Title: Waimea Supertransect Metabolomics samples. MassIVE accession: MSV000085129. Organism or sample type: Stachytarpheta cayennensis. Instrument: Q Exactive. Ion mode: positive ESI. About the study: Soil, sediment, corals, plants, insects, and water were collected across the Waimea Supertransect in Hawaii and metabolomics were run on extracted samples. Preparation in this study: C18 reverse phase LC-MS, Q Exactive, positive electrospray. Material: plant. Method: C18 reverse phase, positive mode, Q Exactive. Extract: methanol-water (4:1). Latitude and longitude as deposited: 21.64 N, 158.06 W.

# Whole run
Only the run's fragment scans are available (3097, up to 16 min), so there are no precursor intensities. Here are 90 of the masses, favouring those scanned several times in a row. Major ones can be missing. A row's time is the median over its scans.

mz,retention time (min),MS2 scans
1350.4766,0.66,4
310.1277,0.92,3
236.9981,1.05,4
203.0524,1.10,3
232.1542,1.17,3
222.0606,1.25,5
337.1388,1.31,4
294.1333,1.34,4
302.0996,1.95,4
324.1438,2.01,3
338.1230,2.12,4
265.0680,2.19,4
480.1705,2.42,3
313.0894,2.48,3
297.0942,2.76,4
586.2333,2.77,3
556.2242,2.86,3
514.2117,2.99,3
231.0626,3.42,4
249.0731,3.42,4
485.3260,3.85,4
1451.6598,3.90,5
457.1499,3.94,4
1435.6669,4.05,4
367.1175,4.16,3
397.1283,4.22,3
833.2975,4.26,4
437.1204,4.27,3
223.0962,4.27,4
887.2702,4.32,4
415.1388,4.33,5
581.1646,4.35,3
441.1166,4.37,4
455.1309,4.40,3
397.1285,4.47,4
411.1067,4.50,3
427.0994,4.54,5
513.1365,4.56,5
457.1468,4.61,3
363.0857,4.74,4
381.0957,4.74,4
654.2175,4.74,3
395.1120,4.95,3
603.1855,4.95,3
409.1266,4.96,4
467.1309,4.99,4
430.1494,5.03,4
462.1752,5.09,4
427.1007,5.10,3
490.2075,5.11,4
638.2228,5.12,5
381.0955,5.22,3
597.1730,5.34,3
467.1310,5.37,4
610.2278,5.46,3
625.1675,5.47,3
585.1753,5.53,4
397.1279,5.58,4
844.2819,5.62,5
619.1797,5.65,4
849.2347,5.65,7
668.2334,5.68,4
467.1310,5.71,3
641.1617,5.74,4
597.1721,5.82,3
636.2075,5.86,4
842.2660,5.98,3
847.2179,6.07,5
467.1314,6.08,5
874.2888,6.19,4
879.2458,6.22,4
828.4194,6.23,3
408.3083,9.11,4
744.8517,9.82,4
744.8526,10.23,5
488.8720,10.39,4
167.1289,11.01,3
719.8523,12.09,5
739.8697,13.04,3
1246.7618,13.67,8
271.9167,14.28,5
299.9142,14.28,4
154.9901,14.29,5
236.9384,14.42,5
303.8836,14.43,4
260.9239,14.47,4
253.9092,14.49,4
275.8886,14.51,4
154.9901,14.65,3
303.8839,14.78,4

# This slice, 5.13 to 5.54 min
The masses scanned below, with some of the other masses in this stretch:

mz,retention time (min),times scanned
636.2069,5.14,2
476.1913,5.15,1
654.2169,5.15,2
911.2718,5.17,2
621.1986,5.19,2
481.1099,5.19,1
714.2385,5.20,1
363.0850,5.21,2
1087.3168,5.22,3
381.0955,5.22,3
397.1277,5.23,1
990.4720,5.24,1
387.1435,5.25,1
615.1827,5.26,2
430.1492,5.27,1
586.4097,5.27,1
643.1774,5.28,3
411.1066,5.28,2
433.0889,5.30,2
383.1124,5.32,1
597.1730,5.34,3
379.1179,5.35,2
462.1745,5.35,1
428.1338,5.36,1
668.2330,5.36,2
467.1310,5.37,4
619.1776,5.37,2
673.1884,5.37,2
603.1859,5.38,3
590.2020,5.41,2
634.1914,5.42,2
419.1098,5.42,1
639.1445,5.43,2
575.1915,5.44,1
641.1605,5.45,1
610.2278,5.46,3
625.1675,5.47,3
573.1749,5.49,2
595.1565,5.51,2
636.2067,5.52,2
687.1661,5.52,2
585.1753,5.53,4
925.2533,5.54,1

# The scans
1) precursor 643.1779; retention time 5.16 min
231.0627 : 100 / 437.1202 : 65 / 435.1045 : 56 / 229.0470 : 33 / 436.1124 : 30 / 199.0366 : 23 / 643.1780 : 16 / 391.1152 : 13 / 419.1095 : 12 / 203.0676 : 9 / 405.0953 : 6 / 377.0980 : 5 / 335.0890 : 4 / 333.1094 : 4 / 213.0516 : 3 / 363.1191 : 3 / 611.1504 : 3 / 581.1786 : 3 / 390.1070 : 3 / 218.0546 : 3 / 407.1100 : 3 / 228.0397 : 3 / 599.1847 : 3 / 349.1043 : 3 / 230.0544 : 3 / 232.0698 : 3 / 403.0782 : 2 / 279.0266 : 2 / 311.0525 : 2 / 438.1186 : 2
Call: Likely formula C33H32O12 ([M+Na]+, ion C33H32NaO12+). Confidence 0.85.
Fragment ions: m/z 643.1780 C33H32NaO12+ precursor; m/z 437.1202 C22H22NaO8+; m/z 436.1124 C22H21NaO8+•; m/z 435.1045 C22H20NaO8+; m/z 419.1095 C22H20NaO7+; m/z 405.0953 C21H18NaO7+; m/z 391.1152 C21H20NaO6+; m/z 335.0890 C18H16NaO5+; m/z 231.0627 C11H12NaO4+; m/z 229.0470 C11H10NaO4+; m/z 203.0676 C10H12NaO3+; m/z 199.0366 C10H8NaO3+

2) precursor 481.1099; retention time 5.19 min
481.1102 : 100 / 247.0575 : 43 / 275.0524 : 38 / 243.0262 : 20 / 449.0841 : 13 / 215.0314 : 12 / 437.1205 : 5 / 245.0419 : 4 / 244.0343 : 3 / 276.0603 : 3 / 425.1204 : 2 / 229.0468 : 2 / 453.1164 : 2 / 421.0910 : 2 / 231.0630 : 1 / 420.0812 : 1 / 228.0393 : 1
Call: Likely formula C23H22O10 ([M+Na]+, ion C23H22NaO10+). Confidence 0.88.
Fragment ions: m/z 481.1102 C23H22NaO10+ precursor; m/z 453.1164 C22H22NaO9+ (loss of CO); m/z 449.0841 C22H18NaO9+ (loss of CH4O); m/z 437.1205 C22H22NaO8+ (loss of CO2); m/z 425.1204 C21H22NaO8+ (loss of C2O2); m/z 275.0524 C12H12NaO6+; m/z 247.0575 C11H12NaO5+; m/z 245.0419 C11H10NaO5+; m/z 243.0262 C11H8NaO5+; m/z 229.0468 C11H10NaO4+; m/z 215.0314 C10H8NaO4+

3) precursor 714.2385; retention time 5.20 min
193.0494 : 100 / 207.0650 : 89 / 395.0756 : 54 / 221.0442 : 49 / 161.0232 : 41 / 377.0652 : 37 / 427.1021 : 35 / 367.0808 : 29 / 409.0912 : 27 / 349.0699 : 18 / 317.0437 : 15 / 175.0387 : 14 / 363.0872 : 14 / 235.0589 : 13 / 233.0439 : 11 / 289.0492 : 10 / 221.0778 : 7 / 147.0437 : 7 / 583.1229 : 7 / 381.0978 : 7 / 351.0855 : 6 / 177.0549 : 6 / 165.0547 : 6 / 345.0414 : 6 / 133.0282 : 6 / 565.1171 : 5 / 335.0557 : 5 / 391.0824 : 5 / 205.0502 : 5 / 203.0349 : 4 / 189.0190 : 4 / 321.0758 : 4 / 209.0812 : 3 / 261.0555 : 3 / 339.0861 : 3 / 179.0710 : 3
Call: Likely formula C35H36O15 ([M+NH4]+, ion C35H40NO15+). Confidence 0.90.
Fragment ions: m/z 583.1229 C32H23O11+; m/z 427.1021 C22H19O9+; m/z 409.0912 C22H17O8+; m/z 395.0756 C21H15O8+; m/z 391.0824 C22H15O7+; m/z 381.0978 C21H17O7+; m/z 377.0652 C21H13O7+; m/z 367.0808 C20H15O7+; m/z 363.0872 C21H15O6+; m/z 351.0855 C20H15O6+; m/z 349.0699 C20H13O6+; m/z 335.0557 C19H11O6+; m/z 233.0439 C12H9O5+; m/z 221.0442 C11H9O5+; m/z 207.0650 C11H11O4+; m/z 205.0502 C11H9O4+; m/z 203.0349 C11H7O4+; m/z 193.0494 C10H9O4+; m/z 177.0549 C10H9O3+; m/z 175.0387 C10H7O3+; m/z 165.0547 C9H9O3+; m/z 161.0232 C9H5O3+; m/z 147.0437 C9H7O2+; m/z 133.0282 C8H5O2+

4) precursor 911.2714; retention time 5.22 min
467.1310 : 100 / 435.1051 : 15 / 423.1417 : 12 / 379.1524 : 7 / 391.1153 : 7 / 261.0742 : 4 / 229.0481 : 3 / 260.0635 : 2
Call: Tentative composition C46H48NaO18+. Confidence 0.81.
Fragment ions: m/z 467.1310 C23H24NaO9+; m/z 435.1051 C22H20NaO8+; m/z 423.1417 C22H24NaO7+; m/z 391.1153 C21H20NaO6+; m/z 379.1524 C21H24NaO5+

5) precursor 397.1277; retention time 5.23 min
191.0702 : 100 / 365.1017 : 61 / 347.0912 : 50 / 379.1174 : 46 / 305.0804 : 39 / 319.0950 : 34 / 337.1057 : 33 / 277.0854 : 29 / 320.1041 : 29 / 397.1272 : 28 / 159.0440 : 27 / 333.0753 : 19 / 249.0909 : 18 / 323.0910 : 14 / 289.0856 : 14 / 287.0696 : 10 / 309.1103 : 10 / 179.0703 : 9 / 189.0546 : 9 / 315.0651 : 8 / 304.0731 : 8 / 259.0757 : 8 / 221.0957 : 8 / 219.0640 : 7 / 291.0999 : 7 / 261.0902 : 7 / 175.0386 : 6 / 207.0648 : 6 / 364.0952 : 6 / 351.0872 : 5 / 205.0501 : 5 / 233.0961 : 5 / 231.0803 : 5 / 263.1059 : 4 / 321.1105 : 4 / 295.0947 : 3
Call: Ion formula C22H21O7+; adduct and structure open. Confidence 0.97.
Fragment ions: m/z 397.1272 C22H21O7+ precursor; m/z 379.1174 C22H19O6+ (loss of H2O); m/z 365.1017 C21H17O6+ (loss of CH4O); m/z 351.0872 C20H15O6+ (loss of C2H6O); m/z 347.0912 C21H15O5+; m/z 333.0753 C20H13O5+; m/z 323.0910 C19H15O5+ (loss of C3H6O2); m/z 320.1041 C20H16O4+•; m/z 315.0651 C20H11O4+; m/z 305.0804 C19H13O4+ (loss of C3H8O3); m/z 289.0856 C19H13O3+; m/z 277.0854 C18H13O3+; m/z 259.0757 C18H11O2+; m/z 249.0909 C17H13O2+; m/z 233.0961 C17H13O+; m/z 231.0803 C17H11O+; m/z 221.0957 C16H13O+; m/z 207.0648 C11H11O4+; m/z 205.0501 C11H9O4+; m/z 191.0702 C11H11O3+; m/z 189.0546 C11H9O3+; m/z 179.0703 C10H11O3+; m/z 175.0386 C10H7O3+; m/z 159.0440 C10H7O2+
Candidates for C22H20O7 [M+H]+, with the chance of each: Preussomerin YT2, COC1CCC23Oc4cccc5c4C(Oc4ccc(O)c1c42)(O3)C(OC)CC5=O, p=0.13; COC(=O)C1=COC2OC3C(=Cc4ccc(C)c(OC)c4)C(=O)OC34C=CC1C24, p=0.03; not listed, p=0.84

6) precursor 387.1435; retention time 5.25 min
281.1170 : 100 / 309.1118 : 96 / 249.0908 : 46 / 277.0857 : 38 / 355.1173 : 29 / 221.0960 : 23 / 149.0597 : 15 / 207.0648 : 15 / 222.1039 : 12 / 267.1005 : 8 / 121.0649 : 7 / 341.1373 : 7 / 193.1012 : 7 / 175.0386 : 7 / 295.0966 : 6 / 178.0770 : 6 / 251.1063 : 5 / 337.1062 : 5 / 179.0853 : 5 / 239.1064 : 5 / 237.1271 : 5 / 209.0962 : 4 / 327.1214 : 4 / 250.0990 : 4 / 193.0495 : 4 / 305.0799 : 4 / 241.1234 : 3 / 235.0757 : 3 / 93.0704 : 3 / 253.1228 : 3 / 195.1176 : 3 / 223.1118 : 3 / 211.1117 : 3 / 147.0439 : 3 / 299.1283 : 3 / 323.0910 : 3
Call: Likely formula C21H22O7 ([M+H]+, ion C21H23O7+). Confidence 0.78.
Fragment ions: m/z 355.1173 C20H19O6+ (loss of CH4O); m/z 309.1118 C19H17O4+ (loss of C2H6O3); m/z 295.0966 C18H15O4+ (loss of C3H8O3); m/z 281.1170 C18H17O3+; m/z 277.0857 C18H13O3+; m/z 251.1063 C17H15O2+; m/z 249.0908 C17H13O2+; m/z 239.1064 C16H15O2+; m/z 237.1271 C17H17O+; m/z 222.1039 C16H14O+•; m/z 221.0960 C16H13O+; m/z 209.0962 C15H13O+; m/z 207.0648 C11H11O4+; m/z 193.1012 C15H13+; m/z 179.0853 C14H11+; m/z 175.0386 C10H7O3+; m/z 149.0597 C9H9O2+; m/z 121.0649 C8H9O+
Candidates for C21H22O7 [M+H]+, with the chance of each: C=C1C(=O)C23CC1(OC)CCC2C12C=CC(=O)C(C)(C(=O)O1)C2C3C(=O)OC, p=0.32; not listed, p=0.68

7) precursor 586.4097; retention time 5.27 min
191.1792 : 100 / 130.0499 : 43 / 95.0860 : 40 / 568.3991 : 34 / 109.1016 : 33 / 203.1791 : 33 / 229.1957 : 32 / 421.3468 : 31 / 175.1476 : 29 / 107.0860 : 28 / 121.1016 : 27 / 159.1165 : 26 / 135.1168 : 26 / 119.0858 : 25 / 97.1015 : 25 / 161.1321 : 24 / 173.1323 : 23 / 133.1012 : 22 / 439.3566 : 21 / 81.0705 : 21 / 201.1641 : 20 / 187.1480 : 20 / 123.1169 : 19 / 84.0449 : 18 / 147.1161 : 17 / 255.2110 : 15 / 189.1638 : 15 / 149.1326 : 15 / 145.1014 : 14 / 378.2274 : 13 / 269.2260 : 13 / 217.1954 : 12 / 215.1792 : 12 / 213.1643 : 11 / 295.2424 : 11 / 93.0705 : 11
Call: Ion formula C35H56NO6+; adduct and structure open. Confidence 0.98.
Fragment ions: m/z 568.3991 C35H54NO5+ (loss of H2O); m/z 439.3566 C30H47O2+; m/z 421.3468 C30H45O+; m/z 378.2274 C21H32NO5+; m/z 295.2424 C22H31+; m/z 269.2260 C20H29+; m/z 255.2110 C19H27+; m/z 229.1957 C17H25+; m/z 217.1954 C16H25+; m/z 215.1792 C16H23+; m/z 213.1643 C16H21+; m/z 203.1791 C15H23+; m/z 201.1641 C15H21+; m/z 191.1792 C14H23+; m/z 189.1638 C14H21+; m/z 187.1480 C14H19+; m/z 175.1476 C13H19+; m/z 173.1323 C13H17+; m/z 161.1321 C12H17+; m/z 159.1165 C12H15+; m/z 149.1326 C11H17+; m/z 147.1161 C11H15+; m/z 145.1014 C11H13+; m/z 135.1168 C10H15+; m/z 133.1012 C10H13+; m/z 130.0499 C5H8NO3+; m/z 123.1169 C9H15+; m/z 121.1016 C9H13+; m/z 119.0858 C9H11+; m/z 109.1016 C8H13+; m/z 107.0860 C8H11+; m/z 97.1015 C7H13+; m/z 95.0860 C7H11+; m/z 93.0705 C7H9+; m/z 84.0449 C4H6NO+; m/z 81.0705 C6H9+

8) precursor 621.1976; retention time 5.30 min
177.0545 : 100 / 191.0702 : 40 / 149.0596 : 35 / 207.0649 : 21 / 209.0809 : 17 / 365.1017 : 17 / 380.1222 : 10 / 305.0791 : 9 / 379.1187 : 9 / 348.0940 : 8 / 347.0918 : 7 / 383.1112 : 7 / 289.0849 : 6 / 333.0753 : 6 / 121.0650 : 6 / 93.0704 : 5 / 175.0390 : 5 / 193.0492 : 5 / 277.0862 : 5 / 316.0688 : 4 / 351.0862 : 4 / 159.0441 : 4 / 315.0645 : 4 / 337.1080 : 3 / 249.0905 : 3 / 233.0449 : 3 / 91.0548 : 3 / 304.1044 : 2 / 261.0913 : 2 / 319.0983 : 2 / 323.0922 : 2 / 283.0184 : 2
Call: Likely formula C33H32O12 ([M+H]+, ion C33H33O12+). This ion alone may not settle the call. Confidence 0.72.
Fragment ions: m/z 379.1187 C22H19O6+; m/z 365.1017 C21H17O6+; m/z 351.0862 C20H15O6+; m/z 347.0918 C21H15O5+; m/z 333.0753 C20H13O5+; m/z 277.0862 C18H13O3+; m/z 209.0809 C11H13O4+; m/z 207.0649 C11H11O4+; m/z 193.0492 C10H9O4+; m/z 191.0702 C11H11O3+; m/z 177.0545 C10H9O3+; m/z 175.0390 C10H7O3+; m/z 149.0596 C9H9O2+; m/z 121.0650 C8H9O+; m/z 93.0704 C7H9+

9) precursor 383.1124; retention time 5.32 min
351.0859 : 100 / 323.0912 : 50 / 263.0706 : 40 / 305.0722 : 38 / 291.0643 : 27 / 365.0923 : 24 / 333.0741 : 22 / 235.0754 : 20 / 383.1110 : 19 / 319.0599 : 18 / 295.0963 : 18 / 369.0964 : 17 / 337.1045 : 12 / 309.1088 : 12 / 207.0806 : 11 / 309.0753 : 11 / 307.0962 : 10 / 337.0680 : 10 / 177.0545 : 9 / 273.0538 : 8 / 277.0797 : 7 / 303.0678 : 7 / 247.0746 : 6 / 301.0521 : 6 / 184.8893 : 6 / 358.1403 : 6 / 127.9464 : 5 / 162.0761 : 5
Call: Ion formula C21H19O7+; adduct and structure open. Confidence 0.98.
Fragment ions: m/z 383.1110 C21H19O7+ precursor; m/z 369.0964 C20H17O7+ (loss of CH2); m/z 351.0859 C20H15O6+ (loss of CH4O); m/z 323.0912 C19H15O5+ (loss of C2H4O2); m/z 319.0599 C19H11O5+; m/z 309.0753 C18H13O5+ (loss of C3H6O2); m/z 307.0962 C19H15O4+ (loss of C2H4O3); m/z 295.0963 C18H15O4+ (loss of C3H4O3); m/z 263.0706 C17H11O3+; m/z 235.0754 C16H11O2+; m/z 207.0806 C15H11O+; m/z 177.0545 C10H9O3+

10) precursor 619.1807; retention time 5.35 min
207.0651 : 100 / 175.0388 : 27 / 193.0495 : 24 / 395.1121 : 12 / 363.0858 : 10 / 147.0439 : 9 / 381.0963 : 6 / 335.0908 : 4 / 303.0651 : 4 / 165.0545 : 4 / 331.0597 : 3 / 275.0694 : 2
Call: Tentative composition C33H31O12+. Confidence 0.75.
Fragment ions: m/z 395.1121 C22H19O7+; m/z 381.0963 C21H17O7+; m/z 363.0858 C21H15O6+; m/z 335.0908 C20H15O5+; m/z 303.0651 C19H11O4+; m/z 207.0651 C11H11O4+; m/z 193.0495 C10H9O4+; m/z 175.0388 C10H7O3+; m/z 147.0439 C9H7O2+

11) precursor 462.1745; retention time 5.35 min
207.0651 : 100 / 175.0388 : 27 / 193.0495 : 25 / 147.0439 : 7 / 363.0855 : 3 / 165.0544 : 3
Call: Likely formula C23H24O9 ([M+NH4]+, ion C23H28NO9+). Confidence 0.80.
Fragment ions: m/z 207.0651 C11H11O4+; m/z 193.0495 C10H9O4+; m/z 175.0388 C10H7O3+; m/z 147.0439 C9H7O2+

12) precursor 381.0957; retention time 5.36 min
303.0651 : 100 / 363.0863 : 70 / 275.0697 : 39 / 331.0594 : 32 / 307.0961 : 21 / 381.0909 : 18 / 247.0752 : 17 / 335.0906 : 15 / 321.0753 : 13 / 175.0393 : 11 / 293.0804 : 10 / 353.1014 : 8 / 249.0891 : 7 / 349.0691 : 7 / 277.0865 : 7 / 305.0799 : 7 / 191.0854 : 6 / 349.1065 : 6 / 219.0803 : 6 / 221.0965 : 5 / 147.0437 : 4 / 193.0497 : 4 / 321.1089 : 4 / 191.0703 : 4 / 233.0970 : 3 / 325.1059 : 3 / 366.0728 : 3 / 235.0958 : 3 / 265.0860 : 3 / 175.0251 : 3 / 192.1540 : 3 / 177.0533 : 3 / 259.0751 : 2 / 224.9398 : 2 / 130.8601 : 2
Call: Tentative composition C21H17O7+. Confidence 0.66.
Fragment ions: m/z 363.0863 C21H15O6+ (loss of H2O); m/z 353.1014 C20H17O6+ (loss of CO); m/z 321.0753 C19H13O5+ (loss of C2H4O2); m/z 307.0961 C19H15O4+ (loss of C2H2O3); m/z 303.0651 C19H11O4+ (loss of C2H6O3); m/z 293.0804 C18H13O4+ (loss of C3H4O3); m/z 277.0865 C18H13O3+; m/z 275.0697 C18H11O3+; m/z 247.0752 C17H11O2+; m/z 221.0965 C16H13O+; m/z 219.0803 C16H11O+; m/z 193.0497 C10H9O4+; m/z 191.0854 C15H11+; m/z 175.0393 C10H7O3+; m/z 147.0437 C9H7O2+

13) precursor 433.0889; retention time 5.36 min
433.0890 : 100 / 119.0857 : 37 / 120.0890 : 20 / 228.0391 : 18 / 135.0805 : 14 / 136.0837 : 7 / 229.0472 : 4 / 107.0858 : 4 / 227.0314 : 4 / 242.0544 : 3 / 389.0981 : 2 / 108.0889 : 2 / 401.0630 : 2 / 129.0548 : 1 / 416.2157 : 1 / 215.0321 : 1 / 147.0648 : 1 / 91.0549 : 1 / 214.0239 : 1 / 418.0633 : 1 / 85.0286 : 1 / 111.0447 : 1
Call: Likely formula C22H18O8 ([M+Na]+, ion C22H18NaO8+). Confidence 0.92.
Fragment ions: m/z 433.0890 C22H18NaO8+ precursor; m/z 401.0630 C21H14NaO7+ (loss of CH4O); m/z 229.0472 C11H10NaO4+; m/z 228.0391 C11H9NaO4+•; m/z 227.0314 C11H8NaO4+; m/z 135.0805 C9H11O+; m/z 129.0548 C6H9O3+; m/z 119.0857 C9H11+; m/z 107.0858 C8H11+

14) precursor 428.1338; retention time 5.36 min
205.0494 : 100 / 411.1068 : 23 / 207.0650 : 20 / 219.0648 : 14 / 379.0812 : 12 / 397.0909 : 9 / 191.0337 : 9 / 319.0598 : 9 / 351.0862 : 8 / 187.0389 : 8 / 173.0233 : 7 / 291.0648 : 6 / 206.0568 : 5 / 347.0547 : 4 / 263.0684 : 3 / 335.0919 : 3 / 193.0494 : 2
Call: Appears at about the same time as scan 13, and the two masses fit one molecule, C22H18O8, as [M+Na]+ there and [M+NH4]+ here. So this ion is probably C22H22NO8+.
Fragment ions: m/z 411.1068 C22H19O8+ (loss of NH3); m/z 397.0909 C21H17O8+ (loss of CH5N); m/z 379.0812 C21H15O7+; m/z 351.0862 C20H15O6+ (loss of C2H7NO2); m/z 319.0598 C19H11O5+; m/z 291.0648 C18H11O4+; m/z 219.0648 C12H11O4+; m/z 207.0650 C11H11O4+; m/z 205.0494 C11H9O4+; m/z 191.0337 C10H7O4+; m/z 187.0389 C11H7O3+

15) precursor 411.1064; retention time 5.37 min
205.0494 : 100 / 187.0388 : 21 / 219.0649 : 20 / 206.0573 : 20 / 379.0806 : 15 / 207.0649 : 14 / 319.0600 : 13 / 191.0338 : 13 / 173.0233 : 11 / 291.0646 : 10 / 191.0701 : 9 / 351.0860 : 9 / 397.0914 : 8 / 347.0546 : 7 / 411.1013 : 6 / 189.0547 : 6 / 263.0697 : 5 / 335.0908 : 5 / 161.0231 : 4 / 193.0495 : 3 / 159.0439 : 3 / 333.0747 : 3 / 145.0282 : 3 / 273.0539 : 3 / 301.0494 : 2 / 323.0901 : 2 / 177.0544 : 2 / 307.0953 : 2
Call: Comes out with scan 13, and together they fit one molecule, C22H18O8, as [M+Na]+ there and [M+H]+ here. The ion is then C22H19O8+.
Fragment ions: m/z 397.0914 C21H17O8+ (loss of CH2); m/z 379.0806 C21H15O7+ (loss of CH4O); m/z 351.0860 C20H15O6+ (loss of C2H4O2); m/z 347.0546 C20H11O6+; m/z 335.0908 C20H15O5+ (loss of C2H4O3); m/z 319.0600 C19H11O5+ (loss of C3H8O3); m/z 291.0646 C18H11O4+; m/z 219.0649 C12H11O4+; m/z 207.0649 C11H11O4+; m/z 206.0573 C11H10O4+•; m/z 205.0494 C11H9O4+; m/z 191.0701 C11H11O3+; m/z 191.0338 C10H7O4+; m/z 189.0547 C11H9O3+; m/z 187.0388 C11H7O3+

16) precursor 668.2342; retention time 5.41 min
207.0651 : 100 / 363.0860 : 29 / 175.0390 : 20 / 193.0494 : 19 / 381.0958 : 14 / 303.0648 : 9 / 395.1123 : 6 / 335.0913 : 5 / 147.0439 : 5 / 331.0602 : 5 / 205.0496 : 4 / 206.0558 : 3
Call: Tentative composition C34H38NO13+. Confidence 0.70.
Fragment ions: m/z 395.1123 C22H19O7+; m/z 363.0860 C21H15O6+; m/z 335.0913 C20H15O5+; m/z 331.0602 C20H11O5+; m/z 303.0648 C19H11O4+; m/z 207.0651 C11H11O4+; m/z 193.0494 C10H9O4+; m/z 175.0390 C10H7O3+; m/z 147.0439 C9H7O2+

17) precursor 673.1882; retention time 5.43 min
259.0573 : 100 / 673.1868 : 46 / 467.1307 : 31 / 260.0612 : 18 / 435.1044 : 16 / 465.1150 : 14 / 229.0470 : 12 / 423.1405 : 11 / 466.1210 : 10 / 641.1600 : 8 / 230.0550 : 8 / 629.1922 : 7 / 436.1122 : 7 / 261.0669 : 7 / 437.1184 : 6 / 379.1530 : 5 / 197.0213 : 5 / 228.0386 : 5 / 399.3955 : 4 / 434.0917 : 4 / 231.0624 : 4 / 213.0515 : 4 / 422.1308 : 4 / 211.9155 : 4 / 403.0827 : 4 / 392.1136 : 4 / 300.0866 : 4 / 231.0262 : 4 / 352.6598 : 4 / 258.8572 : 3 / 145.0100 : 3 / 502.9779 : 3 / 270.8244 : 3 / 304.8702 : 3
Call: Tentative composition C34H34NaO13+. Confidence 0.68.
Fragment ions: m/z 673.1868 C34H34NaO13+ precursor; m/z 467.1307 C23H24NaO9+; m/z 465.1150 C23H22NaO9+; m/z 437.1184 C31H17O3+; m/z 435.1044 C22H20NaO8+; m/z 423.1405 C22H24NaO7+; m/z 379.1530 C21H24NaO5+; m/z 259.0573 C12H12NaO5+; m/z 231.0624 C11H12NaO4+; m/z 229.0470 C11H10NaO4+; m/z 197.0213 C10H6NaO3+

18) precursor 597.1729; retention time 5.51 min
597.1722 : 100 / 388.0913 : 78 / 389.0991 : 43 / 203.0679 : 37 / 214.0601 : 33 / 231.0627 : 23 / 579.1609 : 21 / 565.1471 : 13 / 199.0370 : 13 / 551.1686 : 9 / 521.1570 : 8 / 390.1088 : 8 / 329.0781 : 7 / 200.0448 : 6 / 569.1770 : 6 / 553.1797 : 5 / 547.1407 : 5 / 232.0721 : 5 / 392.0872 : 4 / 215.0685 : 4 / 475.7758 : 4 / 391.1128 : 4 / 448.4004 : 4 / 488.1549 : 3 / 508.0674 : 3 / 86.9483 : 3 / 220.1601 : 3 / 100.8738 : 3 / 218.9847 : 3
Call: Tentative composition C32H30NaO10+. This ion alone may not settle the call. Confidence 0.64.
Fragment ions: m/z 597.1722 C32H30NaO10+ precursor; m/z 569.1770 C31H30NaO9+ (loss of CO); m/z 565.1471 C31H26NaO9+ (loss of CH4O); m/z 551.1686 C31H28NaO8+ (loss of CH2O2); m/z 521.1570 C30H26NaO7+ (loss of C2H4O3); m/z 390.1088 C21H19NaO6+•; m/z 389.0991 C21H18NaO6+; m/z 388.0913 C21H17NaO6+•; m/z 329.0781 C19H14NaO4+; m/z 231.0627 C11H12NaO4+; m/z 215.0685 C11H12NaO3+; m/z 214.0601 C11H11NaO3+•; m/z 203.0679 C10H12NaO3+; m/z 199.0370 C10H8NaO3+

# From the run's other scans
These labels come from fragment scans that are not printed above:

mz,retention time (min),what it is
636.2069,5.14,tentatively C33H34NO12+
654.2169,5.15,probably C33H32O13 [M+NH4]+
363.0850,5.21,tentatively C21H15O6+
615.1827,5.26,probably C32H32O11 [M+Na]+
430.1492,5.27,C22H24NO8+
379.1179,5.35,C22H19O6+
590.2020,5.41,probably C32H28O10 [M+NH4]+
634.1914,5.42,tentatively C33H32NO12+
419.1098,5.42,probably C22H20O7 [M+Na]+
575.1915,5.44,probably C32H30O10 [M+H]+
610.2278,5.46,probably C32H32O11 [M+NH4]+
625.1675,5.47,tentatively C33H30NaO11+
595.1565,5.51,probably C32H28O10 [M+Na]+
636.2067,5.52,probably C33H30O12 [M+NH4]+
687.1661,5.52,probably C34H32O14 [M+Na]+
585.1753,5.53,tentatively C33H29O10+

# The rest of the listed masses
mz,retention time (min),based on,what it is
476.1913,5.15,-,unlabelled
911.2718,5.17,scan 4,tentatively C46H48NaO18+
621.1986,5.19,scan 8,probably C33H32O12 [M+H]+
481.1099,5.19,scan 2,probably C23H22O10 [M+Na]+
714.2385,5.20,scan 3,probably C35H36O15 [M+NH4]+
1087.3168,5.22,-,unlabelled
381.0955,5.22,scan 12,tentatively C21H17O7+
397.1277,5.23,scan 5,C22H21O7+
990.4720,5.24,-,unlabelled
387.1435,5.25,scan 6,probably C21H22O7 [M+H]+
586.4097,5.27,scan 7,C35H56NO6+
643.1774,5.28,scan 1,probably C33H32O12 [M+Na]+
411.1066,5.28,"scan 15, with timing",probably [M+H]+ of the molecule that gives 428.1338 (C22H18O8)
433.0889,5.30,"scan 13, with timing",probably [M+Na]+ of the molecule that gives 428.1338 (C22H18O8)
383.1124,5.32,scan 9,C21H19O7+
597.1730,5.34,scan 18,tentatively C32H30NaO10+
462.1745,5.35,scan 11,probably C23H24O9 [M+NH4]+
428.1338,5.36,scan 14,probably C22H18O8 [M+NH4]+
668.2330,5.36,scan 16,tentatively C34H38NO13+
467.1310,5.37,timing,probably [M+Na]+ of the molecule that gives 462.1745 (C23H24O9)
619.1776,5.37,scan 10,tentatively C33H31O12+
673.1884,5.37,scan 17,tentatively C34H34NaO13+
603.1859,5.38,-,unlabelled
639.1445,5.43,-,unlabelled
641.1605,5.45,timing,probably [M+Na]+ of the molecule that gives 636.2067 (C33H30O12)
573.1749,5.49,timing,probably [M+H]+ of the molecule that gives 590.2020 (C32H28O10)
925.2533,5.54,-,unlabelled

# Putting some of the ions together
- At 5.35 min, 2 masses probably come from one molecule, C23H24O9: 462.1745 [M+NH4]+ and 467.1310 [M+Na]+.
- At 5.36 min, 3 masses probably come from one molecule, C22H18O8: 428.1338 [M+NH4]+, 411.1066 [M+H]+ and 433.0889 [M+Na]+.
- At 5.41 min, 2 masses probably come from one molecule, C32H28O10: 590.2020 [M+NH4]+ and 573.1749 [M+H]+.
- At 5.52 min, 2 masses probably come from one molecule, C33H30O12: 636.2067 [M+NH4]+ and 641.1605 [M+Na]+.